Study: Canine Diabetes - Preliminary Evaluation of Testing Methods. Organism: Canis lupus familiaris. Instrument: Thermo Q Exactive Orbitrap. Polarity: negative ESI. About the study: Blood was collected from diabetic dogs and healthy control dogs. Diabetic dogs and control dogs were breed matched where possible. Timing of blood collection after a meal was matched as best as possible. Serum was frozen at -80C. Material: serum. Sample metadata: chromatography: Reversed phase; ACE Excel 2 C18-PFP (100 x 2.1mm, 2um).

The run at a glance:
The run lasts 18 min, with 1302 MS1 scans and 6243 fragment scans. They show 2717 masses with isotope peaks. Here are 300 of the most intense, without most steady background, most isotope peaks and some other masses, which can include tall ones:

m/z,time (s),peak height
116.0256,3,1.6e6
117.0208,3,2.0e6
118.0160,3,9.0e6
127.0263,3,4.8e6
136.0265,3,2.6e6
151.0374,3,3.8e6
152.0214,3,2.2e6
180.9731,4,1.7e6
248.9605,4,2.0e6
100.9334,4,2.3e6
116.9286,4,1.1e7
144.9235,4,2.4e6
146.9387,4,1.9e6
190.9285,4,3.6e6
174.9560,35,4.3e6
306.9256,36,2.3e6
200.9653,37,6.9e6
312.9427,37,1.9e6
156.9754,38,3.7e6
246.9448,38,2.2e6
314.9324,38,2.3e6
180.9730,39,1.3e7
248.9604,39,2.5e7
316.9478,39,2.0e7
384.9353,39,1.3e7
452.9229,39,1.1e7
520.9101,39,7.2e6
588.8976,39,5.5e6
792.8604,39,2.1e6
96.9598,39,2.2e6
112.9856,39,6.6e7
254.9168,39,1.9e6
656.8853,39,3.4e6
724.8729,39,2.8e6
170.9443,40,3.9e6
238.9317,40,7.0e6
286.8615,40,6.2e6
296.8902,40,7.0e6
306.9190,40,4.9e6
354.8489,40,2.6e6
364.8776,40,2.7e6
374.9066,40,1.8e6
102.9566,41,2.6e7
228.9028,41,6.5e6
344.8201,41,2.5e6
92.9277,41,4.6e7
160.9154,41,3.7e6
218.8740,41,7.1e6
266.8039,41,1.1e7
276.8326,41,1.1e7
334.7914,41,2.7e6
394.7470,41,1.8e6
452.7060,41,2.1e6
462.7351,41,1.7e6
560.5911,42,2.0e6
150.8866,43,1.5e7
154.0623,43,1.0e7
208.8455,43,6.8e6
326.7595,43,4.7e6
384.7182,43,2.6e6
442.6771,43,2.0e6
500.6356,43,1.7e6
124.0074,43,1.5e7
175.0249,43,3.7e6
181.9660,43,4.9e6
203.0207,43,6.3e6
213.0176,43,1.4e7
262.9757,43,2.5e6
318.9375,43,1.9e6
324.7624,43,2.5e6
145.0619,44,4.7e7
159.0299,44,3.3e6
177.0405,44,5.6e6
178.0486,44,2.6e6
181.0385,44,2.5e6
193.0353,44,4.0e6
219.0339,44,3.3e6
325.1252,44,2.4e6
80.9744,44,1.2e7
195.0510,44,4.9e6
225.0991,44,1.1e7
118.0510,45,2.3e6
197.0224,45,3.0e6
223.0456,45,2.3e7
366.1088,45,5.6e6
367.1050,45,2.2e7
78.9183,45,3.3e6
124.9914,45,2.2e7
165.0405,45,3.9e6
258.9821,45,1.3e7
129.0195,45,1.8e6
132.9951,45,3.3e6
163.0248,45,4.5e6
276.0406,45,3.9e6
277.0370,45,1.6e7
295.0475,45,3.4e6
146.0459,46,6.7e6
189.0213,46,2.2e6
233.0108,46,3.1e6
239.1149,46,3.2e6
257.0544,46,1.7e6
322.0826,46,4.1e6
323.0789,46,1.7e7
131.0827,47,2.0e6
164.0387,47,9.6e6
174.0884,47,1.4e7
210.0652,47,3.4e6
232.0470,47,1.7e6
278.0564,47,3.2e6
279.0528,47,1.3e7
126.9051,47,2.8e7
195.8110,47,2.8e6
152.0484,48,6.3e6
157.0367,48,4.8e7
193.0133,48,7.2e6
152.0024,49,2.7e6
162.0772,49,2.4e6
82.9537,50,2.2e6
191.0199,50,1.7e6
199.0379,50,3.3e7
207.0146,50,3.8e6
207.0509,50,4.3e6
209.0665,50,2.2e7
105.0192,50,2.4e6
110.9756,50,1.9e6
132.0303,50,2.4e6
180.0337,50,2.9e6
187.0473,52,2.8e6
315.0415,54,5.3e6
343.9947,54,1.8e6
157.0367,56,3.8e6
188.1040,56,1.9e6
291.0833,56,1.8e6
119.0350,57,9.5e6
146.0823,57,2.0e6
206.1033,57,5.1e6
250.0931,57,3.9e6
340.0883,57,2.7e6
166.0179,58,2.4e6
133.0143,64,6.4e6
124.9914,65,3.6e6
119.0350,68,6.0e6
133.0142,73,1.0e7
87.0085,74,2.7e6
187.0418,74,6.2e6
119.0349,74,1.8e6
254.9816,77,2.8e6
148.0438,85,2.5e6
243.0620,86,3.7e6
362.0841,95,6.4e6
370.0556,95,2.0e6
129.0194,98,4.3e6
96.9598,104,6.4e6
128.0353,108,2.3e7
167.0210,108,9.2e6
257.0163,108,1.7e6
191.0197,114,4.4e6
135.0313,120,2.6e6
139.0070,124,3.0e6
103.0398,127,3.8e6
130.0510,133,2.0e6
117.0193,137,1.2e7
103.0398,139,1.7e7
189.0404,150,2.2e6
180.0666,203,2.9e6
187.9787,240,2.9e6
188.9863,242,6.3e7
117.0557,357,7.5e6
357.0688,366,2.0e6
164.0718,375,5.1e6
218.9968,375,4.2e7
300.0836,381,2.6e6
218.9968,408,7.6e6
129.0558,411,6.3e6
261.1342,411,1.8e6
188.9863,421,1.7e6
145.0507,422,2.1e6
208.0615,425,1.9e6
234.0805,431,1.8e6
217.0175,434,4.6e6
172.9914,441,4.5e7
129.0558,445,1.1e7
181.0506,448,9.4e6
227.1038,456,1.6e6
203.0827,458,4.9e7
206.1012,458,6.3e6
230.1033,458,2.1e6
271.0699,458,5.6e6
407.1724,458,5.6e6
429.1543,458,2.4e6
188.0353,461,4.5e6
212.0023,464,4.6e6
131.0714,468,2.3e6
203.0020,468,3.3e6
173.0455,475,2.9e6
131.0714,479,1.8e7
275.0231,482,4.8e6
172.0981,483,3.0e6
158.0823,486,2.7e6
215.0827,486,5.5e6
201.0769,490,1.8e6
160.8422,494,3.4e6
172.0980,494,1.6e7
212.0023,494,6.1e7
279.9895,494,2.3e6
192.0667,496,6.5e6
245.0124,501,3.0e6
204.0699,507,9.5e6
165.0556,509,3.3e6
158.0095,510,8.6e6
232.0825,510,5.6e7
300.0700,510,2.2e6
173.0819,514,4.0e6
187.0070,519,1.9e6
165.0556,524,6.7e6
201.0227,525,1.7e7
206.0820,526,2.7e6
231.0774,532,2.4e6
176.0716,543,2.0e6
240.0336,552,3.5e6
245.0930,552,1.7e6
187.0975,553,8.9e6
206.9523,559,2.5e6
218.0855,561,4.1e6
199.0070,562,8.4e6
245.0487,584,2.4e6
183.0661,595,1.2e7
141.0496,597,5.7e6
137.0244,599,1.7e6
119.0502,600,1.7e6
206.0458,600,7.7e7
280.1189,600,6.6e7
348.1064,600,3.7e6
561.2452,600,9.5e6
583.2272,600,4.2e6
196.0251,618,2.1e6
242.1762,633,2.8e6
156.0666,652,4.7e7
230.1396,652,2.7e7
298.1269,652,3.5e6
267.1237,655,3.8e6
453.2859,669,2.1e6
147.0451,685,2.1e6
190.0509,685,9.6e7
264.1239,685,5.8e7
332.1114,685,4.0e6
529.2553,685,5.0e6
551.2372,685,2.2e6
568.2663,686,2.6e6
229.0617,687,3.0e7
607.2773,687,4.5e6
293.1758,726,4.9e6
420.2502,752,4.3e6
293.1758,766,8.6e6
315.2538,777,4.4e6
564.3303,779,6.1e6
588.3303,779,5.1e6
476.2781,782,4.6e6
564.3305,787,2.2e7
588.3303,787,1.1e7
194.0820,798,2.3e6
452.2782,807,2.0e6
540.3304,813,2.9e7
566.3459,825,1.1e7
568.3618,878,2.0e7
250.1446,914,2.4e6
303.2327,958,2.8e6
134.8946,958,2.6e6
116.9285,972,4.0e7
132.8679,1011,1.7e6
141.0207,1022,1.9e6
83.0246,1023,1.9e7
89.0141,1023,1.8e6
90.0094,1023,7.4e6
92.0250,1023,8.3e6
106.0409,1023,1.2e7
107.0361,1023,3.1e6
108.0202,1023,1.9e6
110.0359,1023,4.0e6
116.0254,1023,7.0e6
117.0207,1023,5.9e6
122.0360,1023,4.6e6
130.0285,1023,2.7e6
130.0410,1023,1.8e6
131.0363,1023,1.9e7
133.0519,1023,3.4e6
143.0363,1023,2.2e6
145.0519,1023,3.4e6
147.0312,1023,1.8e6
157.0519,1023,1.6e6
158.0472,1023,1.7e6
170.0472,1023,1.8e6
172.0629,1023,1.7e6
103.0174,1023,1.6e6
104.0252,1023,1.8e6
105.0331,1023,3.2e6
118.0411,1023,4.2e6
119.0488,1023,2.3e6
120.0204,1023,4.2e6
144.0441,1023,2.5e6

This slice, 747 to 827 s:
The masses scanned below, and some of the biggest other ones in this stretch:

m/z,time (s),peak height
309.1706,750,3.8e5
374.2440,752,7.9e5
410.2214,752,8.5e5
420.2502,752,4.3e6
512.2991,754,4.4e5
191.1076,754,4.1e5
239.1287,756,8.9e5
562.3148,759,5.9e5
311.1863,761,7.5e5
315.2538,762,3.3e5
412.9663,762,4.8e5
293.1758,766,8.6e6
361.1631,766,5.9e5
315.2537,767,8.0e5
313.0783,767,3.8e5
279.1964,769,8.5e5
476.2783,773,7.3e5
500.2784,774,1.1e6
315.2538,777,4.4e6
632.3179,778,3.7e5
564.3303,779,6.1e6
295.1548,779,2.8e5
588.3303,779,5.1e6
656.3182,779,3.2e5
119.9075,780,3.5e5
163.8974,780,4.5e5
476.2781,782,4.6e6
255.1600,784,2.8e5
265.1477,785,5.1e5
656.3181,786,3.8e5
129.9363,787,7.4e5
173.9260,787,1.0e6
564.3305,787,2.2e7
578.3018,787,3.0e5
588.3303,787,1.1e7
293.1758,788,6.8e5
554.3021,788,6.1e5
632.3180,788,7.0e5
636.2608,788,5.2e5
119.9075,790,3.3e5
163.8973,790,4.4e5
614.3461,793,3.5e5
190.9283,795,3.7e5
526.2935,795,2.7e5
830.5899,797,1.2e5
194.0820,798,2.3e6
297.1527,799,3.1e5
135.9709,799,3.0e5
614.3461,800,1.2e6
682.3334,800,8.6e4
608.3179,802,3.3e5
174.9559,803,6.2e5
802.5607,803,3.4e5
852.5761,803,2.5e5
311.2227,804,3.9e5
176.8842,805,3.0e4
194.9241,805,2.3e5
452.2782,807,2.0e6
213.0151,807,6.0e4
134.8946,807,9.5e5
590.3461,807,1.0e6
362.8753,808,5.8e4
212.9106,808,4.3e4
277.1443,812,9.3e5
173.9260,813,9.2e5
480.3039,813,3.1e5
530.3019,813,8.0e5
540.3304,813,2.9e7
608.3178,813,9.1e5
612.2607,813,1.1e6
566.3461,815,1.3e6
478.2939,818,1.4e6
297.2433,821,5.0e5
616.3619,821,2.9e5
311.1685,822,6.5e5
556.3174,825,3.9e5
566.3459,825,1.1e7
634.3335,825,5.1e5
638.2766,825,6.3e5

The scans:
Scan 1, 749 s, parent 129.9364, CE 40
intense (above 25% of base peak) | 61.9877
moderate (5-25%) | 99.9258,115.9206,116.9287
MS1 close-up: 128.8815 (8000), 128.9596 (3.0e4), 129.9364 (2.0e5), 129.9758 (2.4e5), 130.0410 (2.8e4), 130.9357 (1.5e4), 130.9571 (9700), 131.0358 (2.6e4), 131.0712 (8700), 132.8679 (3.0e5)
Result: Reads as inorganic or metal-containing ion. The spectrum may be mixed.

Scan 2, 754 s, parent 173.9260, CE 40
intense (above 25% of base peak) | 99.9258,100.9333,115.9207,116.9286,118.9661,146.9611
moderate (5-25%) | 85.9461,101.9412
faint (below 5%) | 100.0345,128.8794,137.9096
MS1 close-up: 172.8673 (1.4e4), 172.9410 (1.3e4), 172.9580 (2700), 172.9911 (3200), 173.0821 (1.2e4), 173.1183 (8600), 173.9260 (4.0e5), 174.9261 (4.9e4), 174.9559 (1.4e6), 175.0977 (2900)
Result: Reads as inorganic or metal-containing ion.

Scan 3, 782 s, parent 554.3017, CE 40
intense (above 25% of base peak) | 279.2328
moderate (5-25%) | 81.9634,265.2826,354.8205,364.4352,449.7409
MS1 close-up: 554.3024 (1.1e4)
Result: Tentatively the lipid LPC 18:2 (C26H50NO7P, [M+Cl]-). A better scan would help confirm this.
Peak formulas, by exact mass:
279.2328 C18H31O2-

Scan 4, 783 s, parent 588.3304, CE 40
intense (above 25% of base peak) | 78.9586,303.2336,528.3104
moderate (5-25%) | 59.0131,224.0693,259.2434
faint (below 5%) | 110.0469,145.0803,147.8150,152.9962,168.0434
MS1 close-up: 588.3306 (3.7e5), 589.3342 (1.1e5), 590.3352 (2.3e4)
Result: Fragments are those of a lysophosphatidylcholine. Mass fits LPC 20:4, C28H50NO7P, as [M+HCOO]-.
Peak formulas, by exact mass:
59.0131 C2H3O2-
78.9586 O3P-
152.9962 C3H6O5P-
224.0693 C7H15NO5P-
259.2434 C19H31-
303.2336 C20H31O2-
528.3104 C27H47NO7P-

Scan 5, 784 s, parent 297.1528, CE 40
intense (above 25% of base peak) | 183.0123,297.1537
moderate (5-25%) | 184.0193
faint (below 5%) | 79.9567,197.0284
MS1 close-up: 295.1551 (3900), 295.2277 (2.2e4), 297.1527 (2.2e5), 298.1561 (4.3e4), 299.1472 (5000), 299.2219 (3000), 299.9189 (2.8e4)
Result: C16H25O3S-; most likely C16H26O3S as [M-H]-. No structure assigned. Likely class: Benzene and substituted derivatives.
Chance of each structure for C16H26O3S [M-H]-:
19% 4-decan-3-ylbenzenesulfonic acid, CCCCCCCC(CC)c1ccc(S(=O)(=O)O)cc1
7% 4-decan-2-ylbenzenesulfonic acid, CCCCCCCCC(C)c1ccc(S(=O)(=O)O)cc1
5% 4-decylbenzenesulfonic acid, CCCCCCCCCCc1ccc(S(=O)(=O)O)cc1
4% 4-decan-5-ylbenzenesulfonic acid, CCCCCC(CCCC)c1ccc(S(=O)(=O)O)cc1
4% C10-LAS, CCCCCCC(CCC)c1ccc(S(=O)(=O)O)cc1
61% something else
Peak formulas, by exact mass:
183.0123 C8H7O3S-
297.1537 precursor

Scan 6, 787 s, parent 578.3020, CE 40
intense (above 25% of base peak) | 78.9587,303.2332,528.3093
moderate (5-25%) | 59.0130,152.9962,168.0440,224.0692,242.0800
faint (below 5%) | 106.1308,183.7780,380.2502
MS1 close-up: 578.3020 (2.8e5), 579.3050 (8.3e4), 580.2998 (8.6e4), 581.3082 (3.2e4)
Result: Comes out with scan 4, and the two masses fit one molecule, C28H50NO7P, as [M+HCOO]- there and [M+Cl]- here. Tentatively the lipid LPC 20:4 (C28H50NO7P, [M+Cl]-).
Peak formulas, by exact mass:
59.0130 C2H3O2-
303.2332 C20H31O2-

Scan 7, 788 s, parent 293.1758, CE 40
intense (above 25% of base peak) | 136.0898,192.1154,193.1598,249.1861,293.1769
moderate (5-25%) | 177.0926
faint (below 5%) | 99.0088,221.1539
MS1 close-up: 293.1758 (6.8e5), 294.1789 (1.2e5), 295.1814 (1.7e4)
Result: Ion formula C17H25O4-; adduct and structure open.
Peak formulas, by exact mass:
136.0898 C9H12O-•
177.0926 C11H13O2-
192.1154 C12H16O2-•
193.1598 C13H21O-
249.1861 C16H25O2-
293.1769 precursor

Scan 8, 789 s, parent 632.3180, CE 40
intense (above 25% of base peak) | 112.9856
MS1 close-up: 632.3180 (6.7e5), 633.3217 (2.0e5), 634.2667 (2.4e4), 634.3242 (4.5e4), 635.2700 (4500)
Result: Comes out with scan 3, and the two masses fit one molecule, C26H50NO7P, as [M+Cl]- there and [M+CF3COO]- here. From this scan alone: Ion formula C28H52NNaO11P-; adduct and structure open. This ion alone may not settle the call.
Peak formulas, by exact mass:
112.9856 C2H2NaO4-

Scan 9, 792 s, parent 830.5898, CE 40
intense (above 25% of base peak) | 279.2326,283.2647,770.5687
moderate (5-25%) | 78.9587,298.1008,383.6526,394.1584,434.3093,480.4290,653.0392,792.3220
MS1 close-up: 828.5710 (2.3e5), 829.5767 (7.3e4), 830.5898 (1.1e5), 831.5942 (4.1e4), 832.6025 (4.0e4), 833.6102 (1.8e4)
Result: Fragments are those of a phosphatidylcholine. Mass fits PC 18:0_18:2, C44H84NO8P, as [M+HCOO]-.
Peak formulas, by exact mass:
78.9587 O3P-
279.2326 C18H31O2-
283.2647 C18H35O2-
394.1584 C23H25NO3P-
770.5687 C43H81NO8P-

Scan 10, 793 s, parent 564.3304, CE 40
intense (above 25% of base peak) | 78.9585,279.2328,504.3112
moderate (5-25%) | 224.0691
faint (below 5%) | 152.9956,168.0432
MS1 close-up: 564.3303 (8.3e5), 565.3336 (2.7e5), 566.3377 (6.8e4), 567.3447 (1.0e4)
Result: Comes out with scan 3, and together they fit one molecule, C26H50NO7P, as [M+Cl]- there and [M+HCOO]- here. lysophosphatidylcholine; LPC 18:2; C26H50NO7P; [M+HCOO]-.
Peak formulas, by exact mass:
78.9585 O3P-
224.0691 C7H15NO5P-
279.2328 C18H31O2-
504.3112 C25H47NO7P-

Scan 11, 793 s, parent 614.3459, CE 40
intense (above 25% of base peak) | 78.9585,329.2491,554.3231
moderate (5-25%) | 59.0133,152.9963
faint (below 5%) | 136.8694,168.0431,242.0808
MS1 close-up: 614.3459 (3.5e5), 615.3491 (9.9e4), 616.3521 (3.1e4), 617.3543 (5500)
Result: Fragments are those of a lysophosphatidylcholine. Mass fits LPC 22:5, C30H52NO7P, as [M+HCOO]-. The chain is known only by its carbons and double bonds.
Peak formulas, by exact mass:
59.0133 C2H3O2-
78.9585 O3P-
152.9963 C3H6O5P-
168.0431 C4H11NO4P-
329.2491 C22H33O2-

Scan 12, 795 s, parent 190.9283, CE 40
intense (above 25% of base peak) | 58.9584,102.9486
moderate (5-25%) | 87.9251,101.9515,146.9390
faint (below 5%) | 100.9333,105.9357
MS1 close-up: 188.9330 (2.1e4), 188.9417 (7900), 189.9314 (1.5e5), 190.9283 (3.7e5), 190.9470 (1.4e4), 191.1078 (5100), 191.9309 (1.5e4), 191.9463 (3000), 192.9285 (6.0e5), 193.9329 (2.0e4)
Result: Reads as inorganic or metal-containing ion.

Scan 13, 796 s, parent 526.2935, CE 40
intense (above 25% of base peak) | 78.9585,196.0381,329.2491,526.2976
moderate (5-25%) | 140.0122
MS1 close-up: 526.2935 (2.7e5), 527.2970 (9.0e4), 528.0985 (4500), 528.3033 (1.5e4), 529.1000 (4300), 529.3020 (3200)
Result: Ion formula C27H45NO7P-; adduct and structure open. Likely class: Glycerophospholipids.
Peak formulas, by exact mass:
78.9585 O3P-
140.0122 C2H7NO4P-
196.0381 C5H11NO5P-
329.2491 C22H33O2-
526.2976 precursor

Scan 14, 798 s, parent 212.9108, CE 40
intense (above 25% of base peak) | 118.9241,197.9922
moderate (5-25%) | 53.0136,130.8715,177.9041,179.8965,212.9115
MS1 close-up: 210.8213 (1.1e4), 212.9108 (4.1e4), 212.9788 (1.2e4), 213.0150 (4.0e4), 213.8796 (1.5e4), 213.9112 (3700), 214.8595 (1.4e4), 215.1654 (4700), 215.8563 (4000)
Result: Reads as inorganic or metal-containing ion. A better scan would help confirm this. The spectrum may be mixed.

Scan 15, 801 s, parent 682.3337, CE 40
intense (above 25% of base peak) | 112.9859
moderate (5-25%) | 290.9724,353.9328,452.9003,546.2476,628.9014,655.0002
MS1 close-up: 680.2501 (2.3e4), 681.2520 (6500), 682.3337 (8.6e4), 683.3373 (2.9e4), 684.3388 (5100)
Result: Best ion formula, uncertain: C32H54NNaO11P-. This ion alone may not settle the call.
Peak formulas, by exact mass:
112.9859 C2H2NaO4-

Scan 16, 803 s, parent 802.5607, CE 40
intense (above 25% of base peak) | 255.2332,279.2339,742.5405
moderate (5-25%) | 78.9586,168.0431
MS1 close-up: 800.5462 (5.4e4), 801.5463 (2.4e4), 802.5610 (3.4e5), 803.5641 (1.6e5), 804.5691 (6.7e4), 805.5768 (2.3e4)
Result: Fragments are those of a phosphatidylcholine. Mass fits PC 16:0_18:2, C42H80NO8P, as [M+HCOO]-. Double-bond positions are not determined.
Peak formulas, by exact mass:
78.9586 O3P-
168.0431 C4H11NO4P-
255.2332 C16H31O2-
279.2339 C18H31O2-
742.5405 C41H77NO8P-

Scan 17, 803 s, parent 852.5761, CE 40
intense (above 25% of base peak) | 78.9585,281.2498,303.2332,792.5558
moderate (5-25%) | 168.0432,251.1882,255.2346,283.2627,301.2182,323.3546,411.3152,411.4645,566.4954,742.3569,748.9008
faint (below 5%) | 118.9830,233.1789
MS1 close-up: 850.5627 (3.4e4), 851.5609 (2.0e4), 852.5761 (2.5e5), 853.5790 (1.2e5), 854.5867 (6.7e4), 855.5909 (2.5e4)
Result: The fragments point to phosphatidylcholine: PC 18:1_20:4, C46H82NO8P, [M+HCOO]-.
Peak formulas, by exact mass:
78.9585 O3P-
168.0432 C4H11NO4P-
301.2182 C20H29O2-
303.2332 C20H31O2-
566.4954 C38H64NO2-
792.5558 C45H79NO8P-

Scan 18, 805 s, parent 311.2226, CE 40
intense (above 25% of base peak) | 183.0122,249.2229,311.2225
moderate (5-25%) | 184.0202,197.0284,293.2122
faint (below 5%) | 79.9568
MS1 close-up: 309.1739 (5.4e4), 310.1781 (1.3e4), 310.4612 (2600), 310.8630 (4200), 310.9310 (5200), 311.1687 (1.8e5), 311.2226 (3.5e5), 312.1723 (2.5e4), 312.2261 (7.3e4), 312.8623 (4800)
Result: Ion formula C18H31O4-; adduct and structure open.

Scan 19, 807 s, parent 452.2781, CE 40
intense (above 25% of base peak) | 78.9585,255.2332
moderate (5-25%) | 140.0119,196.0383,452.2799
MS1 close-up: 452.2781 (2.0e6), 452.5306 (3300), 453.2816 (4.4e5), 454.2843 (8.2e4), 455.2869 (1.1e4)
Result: LPE 16:0, C21H44NO7P, [M-H]-; lysophosphatidylethanolamine by its class-specific fragments.
Peak formulas, by exact mass:
78.9585 O3P-
140.0119 C2H7NO4P-
196.0383 C5H11NO5P-
255.2332 C16H31O2-
452.2799 precursor

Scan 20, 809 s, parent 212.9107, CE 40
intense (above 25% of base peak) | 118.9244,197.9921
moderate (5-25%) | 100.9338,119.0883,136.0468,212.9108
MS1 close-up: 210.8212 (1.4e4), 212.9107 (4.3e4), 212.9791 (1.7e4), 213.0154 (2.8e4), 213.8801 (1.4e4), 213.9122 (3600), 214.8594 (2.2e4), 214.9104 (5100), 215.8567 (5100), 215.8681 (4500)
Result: Reads as inorganic or metal-containing ion. A better scan would help confirm this. The spectrum may be mixed.

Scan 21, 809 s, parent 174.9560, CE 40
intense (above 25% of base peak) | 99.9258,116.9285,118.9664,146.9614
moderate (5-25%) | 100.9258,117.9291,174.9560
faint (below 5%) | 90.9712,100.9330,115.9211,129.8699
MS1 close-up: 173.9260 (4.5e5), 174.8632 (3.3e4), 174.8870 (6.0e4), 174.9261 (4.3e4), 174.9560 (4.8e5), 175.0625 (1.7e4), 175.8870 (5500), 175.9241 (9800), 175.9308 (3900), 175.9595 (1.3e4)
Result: Reads as inorganic or metal-containing ion.

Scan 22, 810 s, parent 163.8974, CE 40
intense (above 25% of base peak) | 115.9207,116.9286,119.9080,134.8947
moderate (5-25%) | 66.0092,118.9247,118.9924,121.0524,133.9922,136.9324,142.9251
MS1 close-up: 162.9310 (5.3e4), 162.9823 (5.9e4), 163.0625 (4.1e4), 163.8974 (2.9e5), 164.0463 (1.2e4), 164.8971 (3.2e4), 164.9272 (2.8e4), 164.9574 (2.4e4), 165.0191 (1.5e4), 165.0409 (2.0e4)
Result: Reads as inorganic or metal-containing ion.

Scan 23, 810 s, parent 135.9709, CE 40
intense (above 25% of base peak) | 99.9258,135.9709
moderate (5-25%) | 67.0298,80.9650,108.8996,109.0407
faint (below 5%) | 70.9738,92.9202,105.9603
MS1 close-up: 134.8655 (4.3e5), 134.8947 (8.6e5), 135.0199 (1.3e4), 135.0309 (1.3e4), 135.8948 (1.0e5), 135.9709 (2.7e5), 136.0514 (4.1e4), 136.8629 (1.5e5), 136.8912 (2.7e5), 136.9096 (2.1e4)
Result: C2H2NO4S-; most likely C2H3NO4S as [M-H]-. No structure assigned.

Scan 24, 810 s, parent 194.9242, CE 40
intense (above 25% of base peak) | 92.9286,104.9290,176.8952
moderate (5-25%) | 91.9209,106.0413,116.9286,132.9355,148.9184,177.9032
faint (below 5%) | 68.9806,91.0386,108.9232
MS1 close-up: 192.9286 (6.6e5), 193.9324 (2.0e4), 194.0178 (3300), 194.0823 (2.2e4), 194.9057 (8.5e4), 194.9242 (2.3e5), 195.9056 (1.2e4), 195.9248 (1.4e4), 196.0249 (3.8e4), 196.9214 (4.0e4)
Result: Reads as inorganic or metal-containing ion.

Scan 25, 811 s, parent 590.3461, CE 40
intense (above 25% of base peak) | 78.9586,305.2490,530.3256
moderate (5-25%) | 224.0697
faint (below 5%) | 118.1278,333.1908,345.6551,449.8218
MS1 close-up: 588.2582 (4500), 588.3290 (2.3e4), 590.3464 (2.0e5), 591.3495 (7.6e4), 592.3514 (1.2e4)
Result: Lipid: LPC 20:3 (C28H52NO7P, [M+HCOO]-).
Peak formulas, by exact mass:
78.9586 O3P-
224.0697 C7H15NO5P-
305.2490 C20H33O2-
530.3256 C27H49NO7P-

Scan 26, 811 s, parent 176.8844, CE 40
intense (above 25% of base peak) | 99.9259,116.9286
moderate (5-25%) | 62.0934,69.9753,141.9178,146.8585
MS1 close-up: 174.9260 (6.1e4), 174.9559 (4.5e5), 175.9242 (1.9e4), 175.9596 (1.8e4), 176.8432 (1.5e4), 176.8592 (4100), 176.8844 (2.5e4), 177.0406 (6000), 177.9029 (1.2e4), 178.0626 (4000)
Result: Reads as inorganic or metal-containing ion.

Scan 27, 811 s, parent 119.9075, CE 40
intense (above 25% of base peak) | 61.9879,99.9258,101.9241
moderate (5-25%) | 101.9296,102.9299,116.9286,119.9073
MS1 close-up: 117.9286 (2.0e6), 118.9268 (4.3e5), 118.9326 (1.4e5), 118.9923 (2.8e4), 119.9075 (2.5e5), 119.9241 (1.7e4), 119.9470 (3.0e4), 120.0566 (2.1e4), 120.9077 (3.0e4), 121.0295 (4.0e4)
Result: Reads as inorganic or metal-containing ion.

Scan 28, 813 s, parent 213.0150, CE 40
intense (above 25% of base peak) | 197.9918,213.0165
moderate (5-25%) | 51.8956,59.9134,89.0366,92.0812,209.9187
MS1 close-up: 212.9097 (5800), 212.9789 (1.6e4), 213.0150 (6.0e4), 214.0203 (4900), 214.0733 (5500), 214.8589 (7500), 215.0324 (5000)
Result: Ranked ion formulas (unconfirmed): C7H5N2O6- 0.74. The first would be C7H6N2O6 as [M-H]-.

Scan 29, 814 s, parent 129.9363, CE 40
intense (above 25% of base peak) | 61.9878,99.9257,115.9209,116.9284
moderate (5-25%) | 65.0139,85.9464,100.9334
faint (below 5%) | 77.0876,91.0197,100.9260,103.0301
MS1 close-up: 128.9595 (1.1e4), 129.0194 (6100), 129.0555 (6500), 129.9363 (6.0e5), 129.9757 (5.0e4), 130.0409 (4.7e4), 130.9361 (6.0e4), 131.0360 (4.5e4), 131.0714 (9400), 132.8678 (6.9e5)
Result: Reads as inorganic or metal-containing ion.

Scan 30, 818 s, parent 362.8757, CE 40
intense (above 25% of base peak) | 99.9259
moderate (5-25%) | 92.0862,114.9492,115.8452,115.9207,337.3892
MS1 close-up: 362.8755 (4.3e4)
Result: Reads as inorganic or metal-containing ion.

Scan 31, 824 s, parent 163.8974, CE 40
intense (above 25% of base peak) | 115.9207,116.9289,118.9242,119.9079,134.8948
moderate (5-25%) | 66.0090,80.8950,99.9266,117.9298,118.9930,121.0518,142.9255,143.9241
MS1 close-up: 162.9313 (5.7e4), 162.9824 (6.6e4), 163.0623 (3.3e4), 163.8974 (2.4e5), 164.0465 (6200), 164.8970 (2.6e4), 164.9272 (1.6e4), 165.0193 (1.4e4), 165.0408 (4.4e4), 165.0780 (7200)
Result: Reads as inorganic or metal-containing ion.

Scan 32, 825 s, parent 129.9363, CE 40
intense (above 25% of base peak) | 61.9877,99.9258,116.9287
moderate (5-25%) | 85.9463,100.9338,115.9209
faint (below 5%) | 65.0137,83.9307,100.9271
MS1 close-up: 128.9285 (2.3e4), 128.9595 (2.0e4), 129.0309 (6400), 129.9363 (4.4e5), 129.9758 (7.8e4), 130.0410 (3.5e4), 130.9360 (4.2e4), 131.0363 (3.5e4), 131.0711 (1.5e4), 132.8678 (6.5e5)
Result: Reads as inorganic or metal-containing ion.

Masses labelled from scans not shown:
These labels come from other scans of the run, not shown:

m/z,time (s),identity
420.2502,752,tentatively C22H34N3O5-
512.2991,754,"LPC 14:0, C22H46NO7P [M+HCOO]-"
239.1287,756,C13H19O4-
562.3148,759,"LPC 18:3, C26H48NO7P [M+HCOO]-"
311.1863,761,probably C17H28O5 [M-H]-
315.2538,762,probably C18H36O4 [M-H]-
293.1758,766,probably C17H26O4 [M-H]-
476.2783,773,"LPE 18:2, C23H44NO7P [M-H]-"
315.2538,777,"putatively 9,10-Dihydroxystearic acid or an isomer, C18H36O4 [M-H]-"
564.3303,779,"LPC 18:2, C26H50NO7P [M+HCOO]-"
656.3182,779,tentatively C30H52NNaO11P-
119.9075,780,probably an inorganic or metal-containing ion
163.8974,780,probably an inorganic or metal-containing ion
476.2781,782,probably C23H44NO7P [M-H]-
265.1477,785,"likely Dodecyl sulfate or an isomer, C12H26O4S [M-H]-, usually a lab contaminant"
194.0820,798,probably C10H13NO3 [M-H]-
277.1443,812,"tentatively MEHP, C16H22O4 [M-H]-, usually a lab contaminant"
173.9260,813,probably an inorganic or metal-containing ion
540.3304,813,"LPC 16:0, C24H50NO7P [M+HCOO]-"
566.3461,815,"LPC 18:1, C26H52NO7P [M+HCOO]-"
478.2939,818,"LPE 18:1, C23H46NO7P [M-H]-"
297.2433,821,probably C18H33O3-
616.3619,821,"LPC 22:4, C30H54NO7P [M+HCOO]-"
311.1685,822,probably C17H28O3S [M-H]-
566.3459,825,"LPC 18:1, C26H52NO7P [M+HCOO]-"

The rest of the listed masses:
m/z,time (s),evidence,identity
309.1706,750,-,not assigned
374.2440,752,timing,probably [M-H]- of the molecule that gives 420.2502 (tentatively C21H33N3O3)
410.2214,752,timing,probably [M+Cl]- of the molecule that gives 420.2502 (tentatively C21H33N3O3)
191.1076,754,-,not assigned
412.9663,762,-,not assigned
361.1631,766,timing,probably [M-H+HCOONa]- of the molecule that gives 293.1758 (C17H26O4)
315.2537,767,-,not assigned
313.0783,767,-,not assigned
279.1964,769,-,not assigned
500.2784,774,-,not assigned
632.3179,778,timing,probably [M+HCOO+HCOONa]- of the molecule that gives 564.3303 (LPC 18:2)
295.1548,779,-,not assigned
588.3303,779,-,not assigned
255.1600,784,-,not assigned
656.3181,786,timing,probably [M+HCOO+HCOONa]- of the molecule that gives 588.3303 (LPC 20:4)
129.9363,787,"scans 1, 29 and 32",probably an inorganic or metal-containing ion
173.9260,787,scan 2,probably an inorganic or metal-containing ion
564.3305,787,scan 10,"LPC 18:2, C26H50NO7P [M+HCOO]-"
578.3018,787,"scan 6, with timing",probably [M+Cl]- of the molecule that gives 588.3303 (LPC 20:4)
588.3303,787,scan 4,"LPC 20:4, C28H50NO7P [M+HCOO]-"
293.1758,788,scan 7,C17H25O4-
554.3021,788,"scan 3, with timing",probably [M+Cl]- of the molecule that gives 564.3305 (LPC 18:2)
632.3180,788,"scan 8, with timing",probably [M+HCOO+HCOONa]- of the molecule that gives 564.3305 (LPC 18:2)
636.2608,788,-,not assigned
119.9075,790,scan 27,probably an inorganic or metal-containing ion
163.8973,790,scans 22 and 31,probably an inorganic or metal-containing ion
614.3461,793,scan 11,"LPC 22:5, C30H52NO7P [M+HCOO]-"
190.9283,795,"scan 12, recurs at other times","probably an inorganic or metal-containing ion (perhaps background, or a peak's tail)"
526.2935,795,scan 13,C27H45NO7P-
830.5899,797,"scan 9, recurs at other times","PC 18:0_18:2, C44H84NO8P [M+HCOO]- (perhaps background, or a peak's tail)"
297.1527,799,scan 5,probably C16H26O3S [M-H]-
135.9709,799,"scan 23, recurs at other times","probably C2H3NO4S [M-H]- (perhaps background, or a peak's tail)"
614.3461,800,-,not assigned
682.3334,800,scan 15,tentatively C32H54NNaO11P-
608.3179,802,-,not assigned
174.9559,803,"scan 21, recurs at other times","probably an inorganic or metal-containing ion (perhaps background, or a peak's tail)"
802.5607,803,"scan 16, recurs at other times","PC 16:0_18:2, C42H80NO8P [M+HCOO]- (perhaps background, or a peak's tail)"
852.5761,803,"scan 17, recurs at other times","PC 18:1_20:4, C46H82NO8P [M+HCOO]- (perhaps background, or a peak's tail)"
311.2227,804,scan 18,probably C18H31O4-
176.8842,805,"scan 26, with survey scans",probably an isotope peak of 174.8870
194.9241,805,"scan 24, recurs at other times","probably an inorganic or metal-containing ion (perhaps background, or a peak's tail)"
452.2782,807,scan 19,"LPE 16:0, C21H44NO7P [M-H]-"
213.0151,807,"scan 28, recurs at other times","not assigned (perhaps background, or a peak's tail)"
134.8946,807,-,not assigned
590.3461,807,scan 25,"LPC 20:3, C28H52NO7P [M+HCOO]-"
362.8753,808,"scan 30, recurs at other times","probably an inorganic or metal-containing ion (perhaps background, or a peak's tail)"
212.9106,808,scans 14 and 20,probably an inorganic or metal-containing ion
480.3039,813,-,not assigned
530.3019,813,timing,probably [M+Cl]- of the molecule that gives 540.3304 (LPC 16:0)
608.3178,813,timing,probably [M+HCOO+HCOONa]- of the molecule that gives 540.3304 (LPC 16:0)
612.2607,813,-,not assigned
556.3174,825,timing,probably [M+Cl]- of the molecule that gives 566.3459 (LPC 18:1)
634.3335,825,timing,probably [M+HCOO+HCOONa]- of the molecule that gives 566.3459 (LPC 18:1)
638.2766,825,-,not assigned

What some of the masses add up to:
- At 752 s, 3 masses probably come from one molecule, C21H33N3O3: 420.2502 [M+HCOO]-, 374.2440 [M-H]- and 410.2214 [M+Cl]-.
- At 766 s, 2 masses probably come from one molecule, C17H26O4: 293.1758 [M-H]- and 361.1631 [M-H+HCOONa]-.
- At 779 s, 2 masses probably come from one molecule, LPC 18:2 (C26H50NO7P): 564.3303 [M+HCOO]- and 632.3179 [M+HCOO+HCOONa]-.
- At 787 s, 3 masses probably come from one molecule, LPC 18:2 (C26H50NO7P): 564.3305 [M+HCOO]-, 554.3021 [M+Cl]- and 632.3180 [M+HCOO+HCOONa]-.
- At 787 s, 3 masses probably come from one molecule, LPC 20:4 (C28H50NO7P): 588.3303 [M+HCOO]-, 578.3018 [M+Cl]- and 656.3181 [M+HCOO+HCOONa]-.
- At 813 s, 3 masses probably come from one molecule, LPC 16:0 (C24H50NO7P): 540.3304 [M+HCOO]-, 530.3019 [M+Cl]- and 608.3178 [M+HCOO+HCOONa]-.
- At 825 s, 3 masses probably come from one molecule, LPC 18:1 (C26H52NO7P): 566.3459 [M+HCOO]-, 556.3174 [M+Cl]- and 634.3335 [M+HCOO+HCOONa]-.